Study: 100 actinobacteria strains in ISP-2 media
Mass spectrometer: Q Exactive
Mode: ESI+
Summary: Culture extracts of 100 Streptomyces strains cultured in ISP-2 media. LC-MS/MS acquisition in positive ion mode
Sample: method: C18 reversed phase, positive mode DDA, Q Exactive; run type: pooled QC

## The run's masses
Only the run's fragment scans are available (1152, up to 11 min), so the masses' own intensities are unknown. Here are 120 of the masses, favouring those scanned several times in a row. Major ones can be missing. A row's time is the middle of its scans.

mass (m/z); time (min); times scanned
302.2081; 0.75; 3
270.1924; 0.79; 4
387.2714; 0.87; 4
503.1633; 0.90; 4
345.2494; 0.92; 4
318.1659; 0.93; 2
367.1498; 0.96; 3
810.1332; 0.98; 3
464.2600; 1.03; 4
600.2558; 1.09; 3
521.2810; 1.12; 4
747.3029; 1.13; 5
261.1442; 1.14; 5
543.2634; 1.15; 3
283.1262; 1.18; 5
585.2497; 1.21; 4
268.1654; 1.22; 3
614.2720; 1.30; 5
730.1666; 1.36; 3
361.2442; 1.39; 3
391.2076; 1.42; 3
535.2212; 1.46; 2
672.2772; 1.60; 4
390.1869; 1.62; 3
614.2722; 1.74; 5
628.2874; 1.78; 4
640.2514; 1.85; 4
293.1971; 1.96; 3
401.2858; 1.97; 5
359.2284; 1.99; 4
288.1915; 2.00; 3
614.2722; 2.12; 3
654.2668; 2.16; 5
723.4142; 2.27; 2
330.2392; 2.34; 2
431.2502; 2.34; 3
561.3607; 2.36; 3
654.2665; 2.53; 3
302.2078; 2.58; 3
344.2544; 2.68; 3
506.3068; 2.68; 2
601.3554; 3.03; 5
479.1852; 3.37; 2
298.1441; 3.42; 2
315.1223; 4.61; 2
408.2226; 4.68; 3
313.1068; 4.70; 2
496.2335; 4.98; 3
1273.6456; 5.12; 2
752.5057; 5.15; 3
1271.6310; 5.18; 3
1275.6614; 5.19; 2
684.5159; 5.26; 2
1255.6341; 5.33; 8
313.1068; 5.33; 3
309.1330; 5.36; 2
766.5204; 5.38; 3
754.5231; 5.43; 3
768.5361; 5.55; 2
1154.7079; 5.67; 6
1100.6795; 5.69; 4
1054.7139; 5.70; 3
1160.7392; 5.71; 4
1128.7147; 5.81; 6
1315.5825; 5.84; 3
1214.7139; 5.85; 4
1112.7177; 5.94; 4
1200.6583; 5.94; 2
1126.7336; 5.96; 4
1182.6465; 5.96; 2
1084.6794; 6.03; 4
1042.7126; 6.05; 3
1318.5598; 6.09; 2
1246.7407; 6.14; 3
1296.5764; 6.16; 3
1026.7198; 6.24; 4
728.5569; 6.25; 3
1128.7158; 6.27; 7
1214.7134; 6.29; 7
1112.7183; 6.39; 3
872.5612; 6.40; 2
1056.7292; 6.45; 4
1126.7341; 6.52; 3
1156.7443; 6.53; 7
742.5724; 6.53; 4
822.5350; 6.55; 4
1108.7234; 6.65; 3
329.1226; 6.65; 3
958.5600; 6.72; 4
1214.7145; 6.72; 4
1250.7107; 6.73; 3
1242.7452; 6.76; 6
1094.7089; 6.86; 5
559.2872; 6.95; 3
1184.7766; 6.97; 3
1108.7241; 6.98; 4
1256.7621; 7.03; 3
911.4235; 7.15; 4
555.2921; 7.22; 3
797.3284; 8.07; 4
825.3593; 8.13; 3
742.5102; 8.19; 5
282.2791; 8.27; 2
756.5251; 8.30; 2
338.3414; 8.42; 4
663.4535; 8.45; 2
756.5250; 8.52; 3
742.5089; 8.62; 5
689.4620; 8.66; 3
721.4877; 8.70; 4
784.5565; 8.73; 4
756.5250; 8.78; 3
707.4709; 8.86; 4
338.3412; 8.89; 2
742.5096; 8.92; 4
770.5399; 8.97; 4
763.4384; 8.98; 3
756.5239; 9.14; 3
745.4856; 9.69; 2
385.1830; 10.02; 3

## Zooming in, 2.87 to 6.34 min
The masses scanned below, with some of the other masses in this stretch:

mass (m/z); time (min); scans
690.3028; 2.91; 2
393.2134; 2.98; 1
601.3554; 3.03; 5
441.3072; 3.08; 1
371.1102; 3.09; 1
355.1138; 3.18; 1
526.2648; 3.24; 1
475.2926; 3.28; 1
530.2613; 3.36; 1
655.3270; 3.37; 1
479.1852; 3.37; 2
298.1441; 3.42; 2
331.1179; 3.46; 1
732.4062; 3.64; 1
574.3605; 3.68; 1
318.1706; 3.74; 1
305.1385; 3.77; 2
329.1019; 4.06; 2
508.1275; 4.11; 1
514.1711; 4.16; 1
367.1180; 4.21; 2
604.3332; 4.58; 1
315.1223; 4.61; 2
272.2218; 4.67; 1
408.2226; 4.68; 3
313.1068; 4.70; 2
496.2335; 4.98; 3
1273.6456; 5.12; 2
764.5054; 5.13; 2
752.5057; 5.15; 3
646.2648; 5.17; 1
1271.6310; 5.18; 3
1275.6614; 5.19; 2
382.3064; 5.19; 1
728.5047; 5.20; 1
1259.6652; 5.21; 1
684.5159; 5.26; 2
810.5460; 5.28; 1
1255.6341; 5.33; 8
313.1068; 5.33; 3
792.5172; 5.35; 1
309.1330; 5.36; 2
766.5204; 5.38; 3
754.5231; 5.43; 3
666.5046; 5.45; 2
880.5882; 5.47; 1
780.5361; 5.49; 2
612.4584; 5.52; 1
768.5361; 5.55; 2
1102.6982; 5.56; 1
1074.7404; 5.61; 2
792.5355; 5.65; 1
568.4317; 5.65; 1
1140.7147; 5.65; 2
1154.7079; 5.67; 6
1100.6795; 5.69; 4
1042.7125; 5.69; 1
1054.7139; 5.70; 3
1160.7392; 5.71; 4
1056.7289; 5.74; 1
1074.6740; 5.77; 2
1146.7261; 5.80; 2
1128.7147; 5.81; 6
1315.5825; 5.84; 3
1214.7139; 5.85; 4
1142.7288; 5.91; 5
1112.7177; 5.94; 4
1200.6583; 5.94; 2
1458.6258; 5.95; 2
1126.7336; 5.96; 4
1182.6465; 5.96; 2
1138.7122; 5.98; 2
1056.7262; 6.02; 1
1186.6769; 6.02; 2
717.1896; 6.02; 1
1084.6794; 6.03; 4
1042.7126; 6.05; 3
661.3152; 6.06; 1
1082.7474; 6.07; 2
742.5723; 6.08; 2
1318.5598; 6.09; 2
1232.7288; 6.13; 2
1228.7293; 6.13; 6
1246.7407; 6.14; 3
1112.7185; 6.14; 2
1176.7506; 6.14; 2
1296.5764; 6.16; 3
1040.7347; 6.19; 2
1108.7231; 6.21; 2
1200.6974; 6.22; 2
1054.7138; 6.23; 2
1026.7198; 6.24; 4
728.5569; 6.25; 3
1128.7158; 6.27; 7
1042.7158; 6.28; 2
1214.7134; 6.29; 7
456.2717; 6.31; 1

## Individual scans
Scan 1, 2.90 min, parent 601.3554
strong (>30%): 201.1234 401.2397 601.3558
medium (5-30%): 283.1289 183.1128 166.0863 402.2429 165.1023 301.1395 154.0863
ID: Putatively deferrioxamine E (C27H48N6O9, [M+H]+): C1(=O)CCC(=O)NCCCCCN(O)C(=O)CCC(=O)NCCCCCN(O)C(=O)CCC(=O)NCCCCCN1O Isomers are not excluded.
Peaks:
  154.0863: C8H12NO2+
  165.1023: C9H13N2O+
  166.0863: C9H12NO2+
  183.1128: C9H15N2O2+
  201.1234: C9H17N2O3+
  283.1289: C13H19N2O5+
  401.2397: C18H33N4O6+
  601.3558: C27H49N6O9+ (precursor)

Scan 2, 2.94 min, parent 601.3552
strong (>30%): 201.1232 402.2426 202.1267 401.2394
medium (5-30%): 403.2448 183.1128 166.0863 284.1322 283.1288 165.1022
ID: C27H49N6O9+; most likely C27H48N6O9 as [M+H]+. No structure assigned.
Chance of each structure for C27H48N6O9 [M+H]+:
  deferrioxamine E, O=C1CCC(O)=NCCCCCN(O)C(=O)CCC(O)=NCCCCCN(O)C(=O)CCC(O)=NCCCCCN1O 23%
  other 77%
Peaks:
  165.1022: C9H13N2O+
  166.0863: C9H12NO2+
  183.1128: C9H15N2O2+
  201.1232: C9H17N2O3+
  283.1288: C13H19N2O5+
  401.2394: C18H33N4O6+

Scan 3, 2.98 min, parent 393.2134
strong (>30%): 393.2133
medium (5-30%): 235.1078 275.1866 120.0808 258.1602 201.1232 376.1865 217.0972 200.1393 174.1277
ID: C19H29N4O5+; most likely C19H28N4O5 as [M+H]+. No structure assigned.
Peaks:
  120.0808: C8H10N+
  174.1277: C12H16N+
  200.1393: C9H18N3O2+ (loss of C10H11NO3)
  201.1232: C9H17N2O3+ (loss of C10H12N2O2)
  217.0972: C12H13N2O2+ (loss of C7H16N2O3)
  235.1078: C12H15N2O3+ (loss of C7H14N2O2)
  258.1602: C15H20N3O+ (loss of C4H9NO4)
  275.1866: C15H23N4O+ (loss of C4H6O4)
  376.1865: C19H26N3O5+ (loss of NH3)
  393.2133: C19H29N4O5+ (precursor)

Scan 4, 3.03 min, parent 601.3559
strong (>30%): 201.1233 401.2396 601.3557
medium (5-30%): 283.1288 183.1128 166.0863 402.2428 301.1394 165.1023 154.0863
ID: Neutral formula C27H48N6O9 ([M+H]+); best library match deferrioxamine E, SMILES O=C1CCC(=O)N(O)CCCCCNC(=O)CCC(=O)N(O)CCCCCNC(=O)CCC(=O)N(O)CCCCCN1.
Peaks:
  154.0863: C8H12NO2+
  165.1023: C9H13N2O+
  166.0863: C9H12NO2+
  183.1128: C9H15N2O2+
  201.1233: C9H17N2O3+
  283.1288: C13H19N2O5+
  301.1394: C13H21N2O6+
  401.2396: C18H33N4O6+
  601.3557: C27H49N6O9+ (precursor)

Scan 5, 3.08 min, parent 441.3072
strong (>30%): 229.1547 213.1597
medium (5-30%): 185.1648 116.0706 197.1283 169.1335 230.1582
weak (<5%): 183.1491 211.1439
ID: C22H41N4O5+; most likely C22H40N4O5 as [M+H]+. No structure assigned.
Peaks:
  116.0706: C5H10NO2+
  169.1335: C9H17N2O+
  183.1491: C10H19N2O+
  185.1648: C10H21N2O+
  197.1283: C10H17N2O2+
  213.1597: C11H21N2O2+
  229.1547: C11H21N2O3+

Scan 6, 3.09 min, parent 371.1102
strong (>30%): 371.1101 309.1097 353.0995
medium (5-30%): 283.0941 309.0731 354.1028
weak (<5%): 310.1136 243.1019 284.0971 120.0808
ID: C18H20NaO7+; most likely C18H20O7 as [M+Na]+. No structure assigned.
Peaks:
  243.1019: C15H15O3+ (loss of C3H5NaO4)
  283.0941: C15H16NaO4+ (loss of C3H4O3)
  309.0731: C16H14NaO5+ (loss of C2H6O2)
  309.1097: C17H18NaO4+ (loss of CH2O3)
  353.0995: C18H18NaO6+ (loss of H2O)
  371.1101: C18H20NaO7+ (precursor)

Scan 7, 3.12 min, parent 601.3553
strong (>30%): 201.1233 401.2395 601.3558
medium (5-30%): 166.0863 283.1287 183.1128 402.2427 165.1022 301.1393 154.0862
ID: Neutral formula C27H48N6O9 ([M+H]+); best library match deferrioxamine E, SMILES O=C1CCC(=O)N(O)CCCCCNC(=O)CCC(=O)N(O)CCCCCNC(=O)CCC(=O)N(O)CCCCCN1. Isomers are not excluded.
Peaks:
  154.0862: C8H12NO2+
  165.1022: C9H13N2O+
  166.0863: C9H12NO2+
  183.1128: C9H15N2O2+
  201.1233: C9H17N2O3+
  283.1287: C13H19N2O5+
  301.1393: C13H21N2O6+
  401.2395: C18H33N4O6+
  601.3558: C27H49N6O9+ (precursor)

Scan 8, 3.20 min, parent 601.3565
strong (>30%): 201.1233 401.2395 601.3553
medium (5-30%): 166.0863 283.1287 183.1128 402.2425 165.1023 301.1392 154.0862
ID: C27H48N6O9, seen as [M+H]+. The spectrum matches deferrioxamine E, O=C1CCC(=O)N(O)CCCCCNC(=O)CCC(=O)N(O)CCCCCNC(=O)CCC(=O)N(O)CCCCCN1 (MSI level 2).
Peaks:
  154.0862: C8H12NO2+
  165.1023: C9H13N2O+
  166.0863: C9H12NO2+
  183.1128: C9H15N2O2+
  201.1233: C9H17N2O3+
  283.1287: C13H19N2O5+
  301.1392: C13H21N2O6+
  401.2395: C18H33N4O6+
  601.3553: C27H49N6O9+ (precursor)

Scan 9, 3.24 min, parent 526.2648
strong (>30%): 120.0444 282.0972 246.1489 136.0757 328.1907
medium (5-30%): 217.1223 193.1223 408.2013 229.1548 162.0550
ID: C26H40NO10+; most likely C26H39NO10 as [M+H]+. No structure assigned.
Peaks:
  120.0444: C7H6NO+
  136.0757: C8H10NO+
  162.0550: C9H8NO2+
  193.1223: C12H17O2+
  217.1223: C14H17O2+
  246.1489: C15H20NO2+
  282.0972: C13H16NO6+
  328.1907: C20H26NO3+ (loss of C6H14O7)
  408.2013: C21H30NO7+ (loss of C5H10O3)

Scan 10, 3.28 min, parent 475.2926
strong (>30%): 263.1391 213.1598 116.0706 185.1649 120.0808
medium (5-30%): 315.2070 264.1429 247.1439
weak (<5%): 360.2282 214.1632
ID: C25H39N4O5+; most likely C25H38N4O5 as [M+H]+. No structure assigned.
Chance of each structure for C25H38N4O5 [M+H]+:
  CC(C)CC(N)C(=O)NC(C(=O)NC(Cc1ccccc1)C(=O)N1CCCC1C(=O)O)C(C)C (in silico) 6%
  CCC(C)C(N)C(=O)NC(C(=O)NC(Cc1ccccc1)C(=O)N1CCCC1C(=O)O)C(C)C (in silico) 4%
  other 90%
Peaks:
  116.0706: C5H10NO2+
  120.0808: C8H10N+
  185.1649: C10H21N2O+
  213.1598: C11H21N2O2+
  247.1439: C14H19N2O2+
  263.1391: C14H19N2O3+
  315.2070: C19H27N2O2+ (loss of C6H12N2O3)

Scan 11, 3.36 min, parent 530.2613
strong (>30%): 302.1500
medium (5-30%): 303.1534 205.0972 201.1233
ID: C26H36N5O7+; most likely C26H35N5O7 as [M+H]+. No structure assigned.
Chance of each structure for C26H35N5O7 [M+H]+:
  CCC(C)C(NC(=O)C(N)CC(=O)O)C(=O)N1CCCC1C(=O)NC(Cc1c[nH]c2ccccc12)C(=O)O (in silico) 6%
  CC(C)CC(NC(=O)C(N)CC(=O)O)C(=O)N1CCCC1C(=O)NC(Cc1c[nH]c2ccccc12)C(=O)O (in silico) 5%
  other 89%
Peaks:
  201.1233: C9H17N2O3+
  205.0972: C11H13N2O2+
  302.1500: C16H20N3O3+

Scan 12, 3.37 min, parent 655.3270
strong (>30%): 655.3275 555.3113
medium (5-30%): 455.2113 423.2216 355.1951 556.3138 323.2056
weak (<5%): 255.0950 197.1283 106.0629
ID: C27H48N6NaO11+; most likely C27H48N6O11 as [M+Na]+. No structure assigned.
Peaks:
  106.0629: C5H9NNa+
  197.1283: C10H17N2O2+
  255.0950: C9H16N2NaO5+
  555.3113: C23H44N6NaO8+ (loss of C4H4O3)
  655.3275: C27H48N6NaO11+ (precursor)

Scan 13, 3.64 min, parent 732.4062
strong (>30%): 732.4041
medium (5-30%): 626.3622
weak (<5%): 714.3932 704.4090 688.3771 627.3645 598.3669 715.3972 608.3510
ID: Formula C47H54FNO5 ([M+H]+), rings plus double bonds: 21. No structure assigned.
Peaks:
  688.3771: C45H51FNO4+ (loss of C2H4O)
  704.4090: C46H55FNO4+ (loss of CO)
  714.3932: C47H53FNO4+ (loss of H2O)
  732.4041: C47H55FNO5+ (precursor)

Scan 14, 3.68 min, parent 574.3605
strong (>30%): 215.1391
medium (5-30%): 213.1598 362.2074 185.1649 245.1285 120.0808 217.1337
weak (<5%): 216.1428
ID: C30H48N5O6+; most likely C30H47N5O6 as [M+H]+. No structure assigned.
Peaks:
  120.0808: C8H10N+
  185.1649: C10H21N2O+
  213.1598: C11H21N2O2+
  215.1391: C10H19N2O3+
  217.1337: C13H17N2O+
  245.1285: C14H17N2O2+
  362.2074: C19H28N3O4+

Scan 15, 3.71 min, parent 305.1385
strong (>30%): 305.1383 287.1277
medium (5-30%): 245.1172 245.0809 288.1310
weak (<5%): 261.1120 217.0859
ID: C17H21O5+; most likely C17H20O5 as [M+H]+. No structure assigned.
Peaks:
  245.0809: C14H13O4+ (loss of C3H8O)
  245.1172: C15H17O3+ (loss of C2H4O2)
  261.1120: C15H17O4+ (loss of C2H4O)
  287.1277: C17H19O4+ (loss of H2O)
  305.1383: C17H21O5+ (precursor)

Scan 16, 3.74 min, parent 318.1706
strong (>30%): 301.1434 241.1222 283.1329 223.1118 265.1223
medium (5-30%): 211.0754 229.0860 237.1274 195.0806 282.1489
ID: Ion formula probably C18H24NO4+.
Peaks:
  223.1118: C16H15O+
  229.0860: C14H13O3+ (loss of C4H11NO)
  237.1274: C17H17O+
  241.1222: C16H17O2+ (loss of C2H7NO2)
  265.1223: C18H17O2+ (loss of 2 H2O + NH3)
  282.1489: C18H20NO2+ (loss of 2 H2O)
  283.1329: C18H19O3+ (loss of H2O + NH3)
  301.1434: C18H21O4+ (loss of NH3)

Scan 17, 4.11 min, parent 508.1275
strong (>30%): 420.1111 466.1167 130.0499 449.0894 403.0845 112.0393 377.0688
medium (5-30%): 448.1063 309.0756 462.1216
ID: C23H26NO10S+; most likely C23H25NO10S as [M+H]+. No structure assigned.
Peaks:
  112.0393: C5H6NO2+
  130.0499: C5H8NO3+
  309.0756: C18H13O5+ (loss of C5H13NO5S)
  377.0688: C18H17O7S+ (loss of C5H9NO3)
  403.0845: C20H19O7S+ (loss of C3H7NO3)
  420.1111: C20H22NO7S+ (loss of C3H4O3)
  448.1063: C21H22NO8S+ (loss of C2H4O2)
  449.0894: C21H21O9S+ (loss of C2H5NO)
  462.1216: C22H24NO8S+ (loss of CH2O2)
  466.1167: C21H24NO9S+ (loss of C2H2O)

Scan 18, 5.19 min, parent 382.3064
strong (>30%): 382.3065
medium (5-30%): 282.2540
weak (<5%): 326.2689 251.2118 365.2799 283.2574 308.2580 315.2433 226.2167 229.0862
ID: C21H40N3O3+; most likely C21H39N3O3 as [M+H]+. No structure assigned.
Peaks:
  226.2167: C14H28NO+ (loss of C7H12N2O2)
  251.2118: C15H27N2O+ (loss of C6H13NO2)
  282.2540: C16H32N3O+ (loss of C5H8O2)
  308.2580: C19H34NO2+ (loss of C2H6N2O)
  315.2433: C20H31N2O+
  326.2689: C19H36NO3+ (loss of C2H4N2)
  365.2799: C21H37N2O3+ (loss of NH3)
  382.3065: C21H40N3O3+ (precursor)

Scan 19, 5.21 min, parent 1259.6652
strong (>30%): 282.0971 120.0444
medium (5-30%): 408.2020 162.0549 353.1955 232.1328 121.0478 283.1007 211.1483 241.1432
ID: No formula scored well. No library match.

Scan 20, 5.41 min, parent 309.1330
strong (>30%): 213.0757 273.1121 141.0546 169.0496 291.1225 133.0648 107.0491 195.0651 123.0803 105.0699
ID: Ion formula probably C16H21O6+.
Peaks:
  105.0699: C8H9+
  107.0491: C7H7O+
  123.0803: C8H11O+ (loss of C8H10O5)
  133.0648: C9H9O+ (loss of C7H12O5)
  141.0546: C7H9O3+ (loss of C9H12O3)
  169.0496: C8H9O4+ (loss of C8H12O2)
  195.0651: C10H11O4+ (loss of C6H10O2)
  213.0757: C10H13O5+ (loss of C6H8O)
  273.1121: C16H17O4+ (loss of 2 H2O)
  291.1225: C16H19O5+ (loss of H2O)

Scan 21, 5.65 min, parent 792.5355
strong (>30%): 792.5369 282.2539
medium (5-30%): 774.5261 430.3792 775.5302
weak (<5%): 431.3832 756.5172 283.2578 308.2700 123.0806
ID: Precursor loses H2O to 774.5261. Small ions: 123.0806 C8H11O+. No formula scored well. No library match.

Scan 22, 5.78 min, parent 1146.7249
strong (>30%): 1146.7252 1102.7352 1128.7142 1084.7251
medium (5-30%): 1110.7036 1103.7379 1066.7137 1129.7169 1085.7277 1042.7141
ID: Ion formula probably C58H104N3O19+. Another ion of the same compound would help confirm this.
Peaks:
  1042.7141: C55H100N3O15+ (loss of C3H4O4)
  1066.7137: C57H100N3O15+ (loss of CH4O4)
  1084.7251: C57H102N3O16+ (loss of CH2O3)
  1102.7352: C57H104N3O17+ (loss of CO2)
  1110.7036: C58H100N3O17+ (loss of 2 H2O)
  1128.7142: C58H102N3O18+ (loss of H2O)
  1146.7252: C58H104N3O19+ (precursor)

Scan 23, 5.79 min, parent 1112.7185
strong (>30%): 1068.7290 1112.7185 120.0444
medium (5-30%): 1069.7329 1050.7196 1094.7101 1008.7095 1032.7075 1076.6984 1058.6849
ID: Precursor loses H2O to 1094.7101, 2 H2O to 1076.6984, CO2 to 1068.7290, 3 H2O to 1058.6849. No formula scored well. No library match.

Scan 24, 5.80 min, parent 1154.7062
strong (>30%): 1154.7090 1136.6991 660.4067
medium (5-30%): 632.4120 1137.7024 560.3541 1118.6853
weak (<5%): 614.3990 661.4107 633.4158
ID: Ion formula probably C63H100N3O16+.
Peaks:
  660.4067: C32H58N3O11+
  1118.6853: C63H96N3O14+ (loss of 2 H2O)
  1136.6991: C63H98N3O15+ (loss of H2O)
  1154.7090: C63H100N3O16+ (precursor)

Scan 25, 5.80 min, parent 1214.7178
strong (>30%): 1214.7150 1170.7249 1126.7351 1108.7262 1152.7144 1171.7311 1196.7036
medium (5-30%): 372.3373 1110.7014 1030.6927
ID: [M+H]+ of C61H103N3O21; a weak lead is Malonylniphimycin, CNC(=N)NCCCC=CCCCC(C)CC(C)C1OC(=O)C(C)C(O)C=CC(C)C(O)CC(O)C(C)C(O)CCC(C)C(O)CC2(O)OC(CC(OC(=O)CC(=O)O)CC(O)CC(O)CC(O)C=CC=CC1C)CC(OC(=O)CC(=O)O)C2O or something close to it.
Chance of each structure for C61H103N3O21 [M+H]+:
  Malonylniphimycin, CNC(=N)NCCCC=CCCCC(C)CC(C)C1OC(=O)C(C)C(O)C=CC(C)C(O)CC(O)C(C)C(O)CCC(C)C(O)CC2(O)OC(CC(OC(=O)CC(=O)O)CC(O)CC(O)CC(O)C=CC=CC1C)CC(OC(=O)CC(=O)O)C2O 18%
  other 82%
Peaks:
  372.3373: C24H42N3+
  1030.6927: C57H96N3O13+ (loss of C4H8O8)
  1108.7262: C59H102N3O16+ (loss of C2H2O5)
  1126.7351: C59H104N3O17+ (loss of C2O4)
  1152.7144: C60H102N3O18+ (loss of CH2O3)
  1170.7249: C60H104N3O19+ (loss of CO2)
  1196.7036: C61H102N3O20+ (loss of H2O)
  1214.7150: C61H104N3O21+ (precursor)

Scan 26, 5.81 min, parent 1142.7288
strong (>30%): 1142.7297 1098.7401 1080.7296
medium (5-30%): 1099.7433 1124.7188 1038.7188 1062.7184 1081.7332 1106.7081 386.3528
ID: [M+H]+ of C59H103N3O18; a weak lead is Niphimycin, CNC(=N)NCCCC=CCCCC(C)CC(C)C1OC(=O)C(C)C(O)C=CC(C)C(O)CC(O)C(C)C(O)CCC(C)C(O)CC2(O)OC(CC(OC(=O)CC(=O)O)CC(O)CC(O)C(C)C(O)C=CC=CC1C)CC(O)C2O or something close to it.
Chance of each structure for C59H103N3O18 [M+H]+:
  Niphimycin, CNC(=N)NCCCC=CCCCC(C)CC(C)C1OC(=O)C(C)C(O)C=CC(C)C(O)CC(O)C(C)C(O)CCC(C)C(O)CC2(O)OC(CC(OC(=O)CC(=O)O)CC(O)CC(O)C(C)C(O)C=CC=CC1C)CC(O)C2O 25%
  Scopafungin, CC(CCCC=CCCCN(C)C(=N)N)CC(C)C1OC(=O)C(C)C(O)C=CC(C)C(O)C(C)C(O)C(C)C(O)CCCC(O)CC2(O)OC(CC(OC(=O)CC(=O)O)CC(O)CC(O)C(C)C(O)C=CC=CC1C)CC(O)C2O 21%
  niphimycin C, CN=C(N)NCCCC=CCCCC(C)CC(C)C1OC(=O)C(C)C(O)C=CC(C)C(O)CC(O)C(C)C(O)CCC(C)C(O)CC2(O)OC(CC(O)CC(OC(=O)CC(=O)O)CC(O)C(C)C(O)C=CC=CC1C)CC(O)C2O 11%
  other 43%
Peaks:
  386.3528: C25H44N3+
  1038.7188: C56H100N3O14+ (loss of C3H4O4)
  1062.7184: C58H100N3O14+ (loss of CH4O4)
  1080.7296: C58H102N3O15+ (loss of CH2O3)
  1098.7401: C58H104N3O16+ (loss of CO2)
  1106.7081: C59H100N3O16+ (loss of 2 H2O)
  1124.7188: C59H102N3O17+ (loss of H2O)
  1142.7297: C59H104N3O18+ (precursor)

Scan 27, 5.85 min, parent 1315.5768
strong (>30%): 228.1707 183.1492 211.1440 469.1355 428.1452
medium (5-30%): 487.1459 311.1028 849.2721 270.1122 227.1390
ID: No formula scored well. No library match.

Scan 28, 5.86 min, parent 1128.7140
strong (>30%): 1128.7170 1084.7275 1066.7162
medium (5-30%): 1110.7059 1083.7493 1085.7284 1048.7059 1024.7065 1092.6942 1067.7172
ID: C58H102N3O18+; most likely C58H101N3O18 as [M+H]+. No structure assigned.
Peaks:
  1024.7065: C55H98N3O14+ (loss of C3H4O4)
  1048.7059: C57H98N3O14+ (loss of CH4O4)
  1066.7162: C57H100N3O15+ (loss of CH2O3)
  1084.7275: C57H102N3O16+ (loss of CO2)
  1092.6942: C58H98N3O16+ (loss of 2 H2O)
  1110.7059: C58H100N3O17+ (loss of H2O)
  1128.7170: C58H102N3O18+ (precursor)

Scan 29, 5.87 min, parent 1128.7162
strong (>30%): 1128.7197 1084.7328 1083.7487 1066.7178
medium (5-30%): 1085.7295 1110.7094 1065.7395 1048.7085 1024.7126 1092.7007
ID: C58H102N3O18+; most likely C58H101N3O18 as [M+H]+. No structure assigned.

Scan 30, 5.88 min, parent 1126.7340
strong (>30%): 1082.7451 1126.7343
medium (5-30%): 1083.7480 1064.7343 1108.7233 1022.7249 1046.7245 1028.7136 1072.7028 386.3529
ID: Precursor loses H2O to 1108.7233, CO2 to 1082.7451. No formula scored well. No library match.

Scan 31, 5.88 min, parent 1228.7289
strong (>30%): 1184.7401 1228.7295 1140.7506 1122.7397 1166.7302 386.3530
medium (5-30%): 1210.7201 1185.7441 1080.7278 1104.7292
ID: C62H106N3O21+; most likely C62H105N3O21 as [M+H]+. No structure assigned. Class: Carboxylic acids and derivatives.
Chance of each structure for C62H105N3O21 [M+H]+:
  19-O-malonylniphimycin, CNC(=N)NCCCC=CCCCC(C)CC(C)C1OC(=O)C(C)C(O)C=CC(C)C(O)CC(O)C(C)C(O)CCC(C)C(O)CC2(O)OC(CC(OC(=O)CC(=O)O)CC(O)CC(O)C(C)C(O)C=CC=CC1C)CC(OC(=O)CC(=O)O)C2O 16%
  Niphimycin D, CN=C(N)NCCCC=CCCCC(C)CC(C)C1OC(=O)C(C)C(O)C=CC(C)C(O)CC(O)C(C)C(O)CCC(C)C(O)CC2(O)OC(CC(O)CC(OC(=O)CC(=O)O)CC(O)C(C)C(O)C=CC=CC1C)CC(OC(=O)CC(=O)O)C2O 9%
  Niphimycin E, CNC(=N)NCCCC=CCCCC(C)CC(C)C1OC(=O)C(C)C(O)C=CC(C)C(O)CC(O)C(C)C(O)CCC(C)C(OC(=O)CC(=O)O)CC2(O)OC(CC(OC(=O)CC(=O)O)CC(O)CC(O)C(C)C(O)C=CC=CC1C)CC(O)C2O 4%
  CNC(=N)NCCCC=CCCCC(C)CC(C)C1OC(=O)C(C)C(O)C=CC(C)C(O)CC(O)C(C)C(O)CCC(C)C(O)CC2(O)OC(CC(OC(=O)CC(=O)O)CC(O)CC(O)C(C)C(O)C=CC=CC1C)CC(O)C2OC(=O)CC(=O)O 3%
  other 68%
Peaks:
  386.3530: C25H44N3+
  1104.7292: C60H102N3O15+ (loss of C2H4O6)
  1122.7397: C60H104N3O16+ (loss of C2H2O5)
  1140.7506: C60H106N3O17+ (loss of C2O4)
  1166.7302: C61H104N3O18+ (loss of CH2O3)
  1184.7401: C61H106N3O19+ (loss of CO2)
  1210.7201: C62H104N3O20+ (loss of H2O)
  1228.7295: C62H106N3O21+ (precursor)

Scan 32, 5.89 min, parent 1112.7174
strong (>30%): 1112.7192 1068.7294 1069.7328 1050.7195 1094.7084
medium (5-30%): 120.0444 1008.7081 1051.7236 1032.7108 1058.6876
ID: Precursor loses H2O to 1094.7084, CO2 to 1068.7294, 3 H2O to 1058.6876. No formula scored well. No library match.

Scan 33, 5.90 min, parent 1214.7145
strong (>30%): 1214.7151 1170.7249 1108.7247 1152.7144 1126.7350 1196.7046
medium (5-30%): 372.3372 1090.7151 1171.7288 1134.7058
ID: [M+H]+ of C61H103N3O21; a weak lead is Malonylniphimycin, CNC(=N)NCCCC=CCCCC(C)CC(C)C1OC(=O)C(C)C(O)C=CC(C)C(O)CC(O)C(C)C(O)CCC(C)C(O)CC2(O)OC(CC(OC(=O)CC(=O)O)CC(O)CC(O)CC(O)C=CC=CC1C)CC(OC(=O)CC(=O)O)C2O or something close to it.
Chance of each structure for C61H103N3O21 [M+H]+:
  Malonylniphimycin, CNC(=N)NCCCC=CCCCC(C)CC(C)C1OC(=O)C(C)C(O)C=CC(C)C(O)CC(O)C(C)C(O)CCC(C)C(O)CC2(O)OC(CC(OC(=O)CC(=O)O)CC(O)CC(O)CC(O)C=CC=CC1C)CC(OC(=O)CC(=O)O)C2O 18%
  other 82%
Peaks:
  372.3372: C24H42N3+
  1090.7151: C59H100N3O15+ (loss of C2H4O6)
  1108.7247: C59H102N3O16+ (loss of C2H2O5)
  1126.7350: C59H104N3O17+ (loss of C2O4)
  1134.7058: C60H100N3O17+ (loss of CH4O4)
  1152.7144: C60H102N3O18+ (loss of CH2O3)
  1170.7249: C60H104N3O19+ (loss of CO2)
  1196.7046: C61H102N3O20+ (loss of H2O)
  1214.7151: C61H104N3O21+ (precursor)

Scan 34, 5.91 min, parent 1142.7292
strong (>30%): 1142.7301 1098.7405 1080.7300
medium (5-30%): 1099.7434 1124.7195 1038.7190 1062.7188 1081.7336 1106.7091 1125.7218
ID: [M+H]+ of C59H103N3O18; a weak lead is Niphimycin, CNC(=N)NCCCC=CCCCC(C)CC(C)C1OC(=O)C(C)C(O)C=CC(C)C(O)CC(O)C(C)C(O)CCC(C)C(O)CC2(O)OC(CC(OC(=O)CC(=O)O)CC(O)CC(O)C(C)C(O)C=CC=CC1C)CC(O)C2O or something close to it. Class: Macrolides and analogues.
Chance of each structure for C59H103N3O18 [M+H]+:
  Niphimycin, CNC(=N)NCCCC=CCCCC(C)CC(C)C1OC(=O)C(C)C(O)C=CC(C)C(O)CC(O)C(C)C(O)CCC(C)C(O)CC2(O)OC(CC(OC(=O)CC(=O)O)CC(O)CC(O)C(C)C(O)C=CC=CC1C)CC(O)C2O 25%
  Scopafungin, CC(CCCC=CCCCN(C)C(=N)N)CC(C)C1OC(=O)C(C)C(O)C=CC(C)C(O)C(C)C(O)C(C)C(O)CCCC(O)CC2(O)OC(CC(OC(=O)CC(=O)O)CC(O)CC(O)C(C)C(O)C=CC=CC1C)CC(O)C2O 21%
  niphimycin C, CN=C(N)NCCCC=CCCCC(C)CC(C)C1OC(=O)C(C)C(O)C=CC(C)C(O)CC(O)C(C)C(O)CCC(C)C(O)CC2(O)OC(CC(O)CC(OC(=O)CC(=O)O)CC(O)C(C)C(O)C=CC=CC1C)CC(O)C2O 11%
  other 43%
Peaks:
  1038.7190: C56H100N3O14+ (loss of C3H4O4)
  1062.7188: C58H100N3O14+ (loss of CH4O4)
  1080.7300: C58H102N3O15+ (loss of CH2O3)
  1098.7405: C58H104N3O16+ (loss of CO2)
  1106.7091: C59H100N3O16+ (loss of 2 H2O)
  1124.7195: C59H102N3O17+ (loss of H2O)
  1142.7301: C59H104N3O18+ (precursor)

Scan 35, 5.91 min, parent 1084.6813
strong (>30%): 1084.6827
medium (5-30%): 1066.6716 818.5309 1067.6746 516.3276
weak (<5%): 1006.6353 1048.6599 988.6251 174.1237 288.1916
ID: Precursor loses H2O to 1066.6716, 2 H2O to 1048.6599, C6H6 to 1006.6353. Small ions: 174.1237 C7H16N3O2+. No formula scored well. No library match.

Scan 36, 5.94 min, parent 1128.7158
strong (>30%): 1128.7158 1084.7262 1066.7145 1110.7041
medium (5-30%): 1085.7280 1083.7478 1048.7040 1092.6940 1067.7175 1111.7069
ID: C58H102N3O18+; most likely C58H101N3O18 as [M+H]+. No structure assigned.
Peaks:
  1048.7040: C57H98N3O14+ (loss of CH4O4)
  1066.7145: C57H100N3O15+ (loss of CH2O3)
  1084.7262: C57H102N3O16+ (loss of CO2)
  1092.6940: C58H98N3O16+ (loss of 2 H2O)
  1110.7041: C58H100N3O17+ (loss of H2O)
  1128.7158: C58H102N3O18+ (precursor)

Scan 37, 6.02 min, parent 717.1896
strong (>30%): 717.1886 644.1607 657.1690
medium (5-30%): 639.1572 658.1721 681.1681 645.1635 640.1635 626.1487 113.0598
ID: Precursor loses 2 H2O to 681.1681, C2H4O2 to 657.1690. Small ions: 113.0598 C6H9O2+. No formula scored well. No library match.

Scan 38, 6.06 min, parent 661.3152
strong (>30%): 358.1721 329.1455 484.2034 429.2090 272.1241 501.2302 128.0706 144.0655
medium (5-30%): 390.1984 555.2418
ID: C26H45N8O12+; most likely C26H44N8O12 as [M+H]+. No structure assigned.
Peaks:
  128.0706: C6H10NO2+
  144.0655: C6H10NO3+
  272.1241: C11H18N3O5+
  329.1455: C13H21N4O6+
  484.2034: C20H30N5O9+ (loss of C6H15N3O3)
  501.2302: C20H33N6O9+ (loss of C6H12N2O3)
  555.2418: C23H35N6O10+ (loss of C3H10N2O2)

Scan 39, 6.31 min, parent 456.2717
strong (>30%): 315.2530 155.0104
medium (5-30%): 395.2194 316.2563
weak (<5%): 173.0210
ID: The ion is C20H43NO8P+.
Peaks:
  155.0104: C3H8O5P+
  315.2530: C18H35O4+ (loss of C2H8NO4P)
  395.2194: C18H36O7P+ (loss of C2H7NO)

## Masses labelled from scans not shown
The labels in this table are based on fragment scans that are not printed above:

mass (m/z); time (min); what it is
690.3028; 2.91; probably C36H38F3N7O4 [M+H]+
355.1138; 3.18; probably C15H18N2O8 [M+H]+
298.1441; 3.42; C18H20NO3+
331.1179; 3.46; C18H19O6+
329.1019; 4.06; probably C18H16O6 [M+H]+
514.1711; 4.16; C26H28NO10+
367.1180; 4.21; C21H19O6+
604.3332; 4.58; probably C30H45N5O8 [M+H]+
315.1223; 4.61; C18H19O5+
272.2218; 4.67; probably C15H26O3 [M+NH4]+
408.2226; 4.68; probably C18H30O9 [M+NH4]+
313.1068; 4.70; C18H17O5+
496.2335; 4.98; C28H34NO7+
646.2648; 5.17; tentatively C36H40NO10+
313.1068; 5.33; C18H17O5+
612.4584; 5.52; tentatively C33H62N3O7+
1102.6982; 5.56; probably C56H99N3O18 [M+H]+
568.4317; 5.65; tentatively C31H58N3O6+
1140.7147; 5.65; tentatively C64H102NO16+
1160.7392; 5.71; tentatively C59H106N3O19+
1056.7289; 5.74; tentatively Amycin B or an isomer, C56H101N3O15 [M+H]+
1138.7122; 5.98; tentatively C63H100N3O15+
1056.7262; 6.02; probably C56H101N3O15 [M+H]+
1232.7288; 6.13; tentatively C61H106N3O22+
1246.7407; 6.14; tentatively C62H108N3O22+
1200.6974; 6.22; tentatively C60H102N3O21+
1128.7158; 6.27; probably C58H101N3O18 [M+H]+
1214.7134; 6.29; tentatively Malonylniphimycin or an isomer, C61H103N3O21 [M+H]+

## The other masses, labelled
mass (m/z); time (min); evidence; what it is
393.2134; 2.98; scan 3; probably C19H28N4O5 [M+H]+
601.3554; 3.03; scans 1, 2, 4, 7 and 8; putatively deferrioxamine E, C27H48N6O9 [M+H]+
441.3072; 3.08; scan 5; probably C22H40N4O5 [M+H]+
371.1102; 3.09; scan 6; probably C18H20O7 [M+Na]+
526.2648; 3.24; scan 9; probably C26H39NO10 [M+H]+
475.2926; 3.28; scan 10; probably C25H38N4O5 [M+H]+
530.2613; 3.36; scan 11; probably C26H35N5O7 [M+H]+
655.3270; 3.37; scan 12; probably C27H48N6O11 [M+Na]+
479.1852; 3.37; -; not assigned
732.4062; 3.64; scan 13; probably C47H54FNO5 [M+H]+
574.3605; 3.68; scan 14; probably C30H47N5O6 [M+H]+
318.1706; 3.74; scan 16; tentatively C18H24NO4+
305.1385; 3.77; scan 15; probably C17H20O5 [M+H]+
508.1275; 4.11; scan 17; probably C23H25NO10S [M+H]+
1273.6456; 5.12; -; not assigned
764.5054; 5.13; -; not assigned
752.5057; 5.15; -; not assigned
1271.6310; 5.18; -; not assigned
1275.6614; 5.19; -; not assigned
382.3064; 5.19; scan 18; probably C21H39N3O3 [M+H]+
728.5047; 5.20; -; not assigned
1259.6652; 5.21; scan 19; not assigned
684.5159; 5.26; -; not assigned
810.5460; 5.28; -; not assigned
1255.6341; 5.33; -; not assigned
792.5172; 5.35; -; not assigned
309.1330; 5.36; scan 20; tentatively C16H21O6+
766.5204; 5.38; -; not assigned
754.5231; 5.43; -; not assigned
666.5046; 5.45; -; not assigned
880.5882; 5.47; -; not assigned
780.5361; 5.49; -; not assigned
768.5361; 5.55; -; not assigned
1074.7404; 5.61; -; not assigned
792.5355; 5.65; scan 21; not assigned
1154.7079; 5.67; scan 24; tentatively C63H100N3O16+
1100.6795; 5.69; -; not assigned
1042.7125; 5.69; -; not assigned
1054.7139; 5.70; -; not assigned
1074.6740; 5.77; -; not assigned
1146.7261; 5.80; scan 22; tentatively C58H104N3O19+
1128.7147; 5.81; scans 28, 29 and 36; probably C58H101N3O18 [M+H]+
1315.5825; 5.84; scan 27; not assigned
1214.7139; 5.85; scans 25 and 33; tentatively Malonylniphimycin or an isomer, C61H103N3O21 [M+H]+
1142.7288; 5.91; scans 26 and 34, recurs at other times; tentatively Niphimycin or an isomer, C59H103N3O18 [M+H]+ (perhaps background, or a peak's tail)
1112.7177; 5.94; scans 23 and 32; not assigned
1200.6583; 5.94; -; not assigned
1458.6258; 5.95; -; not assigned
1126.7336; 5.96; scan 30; not assigned
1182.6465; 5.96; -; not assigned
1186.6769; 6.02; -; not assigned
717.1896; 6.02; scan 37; not assigned
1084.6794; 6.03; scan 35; not assigned
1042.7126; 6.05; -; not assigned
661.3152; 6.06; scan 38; probably C26H44N8O12 [M+H]+
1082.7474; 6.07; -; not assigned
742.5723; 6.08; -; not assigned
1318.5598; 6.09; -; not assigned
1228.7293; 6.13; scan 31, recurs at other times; probably C62H105N3O21 [M+H]+ (perhaps background, or a peak's tail)
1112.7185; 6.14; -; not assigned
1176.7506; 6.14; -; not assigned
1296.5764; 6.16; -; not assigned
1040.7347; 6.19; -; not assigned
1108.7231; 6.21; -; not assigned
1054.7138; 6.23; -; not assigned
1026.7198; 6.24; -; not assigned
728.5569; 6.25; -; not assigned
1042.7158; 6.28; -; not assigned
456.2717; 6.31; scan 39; C20H43NO8P+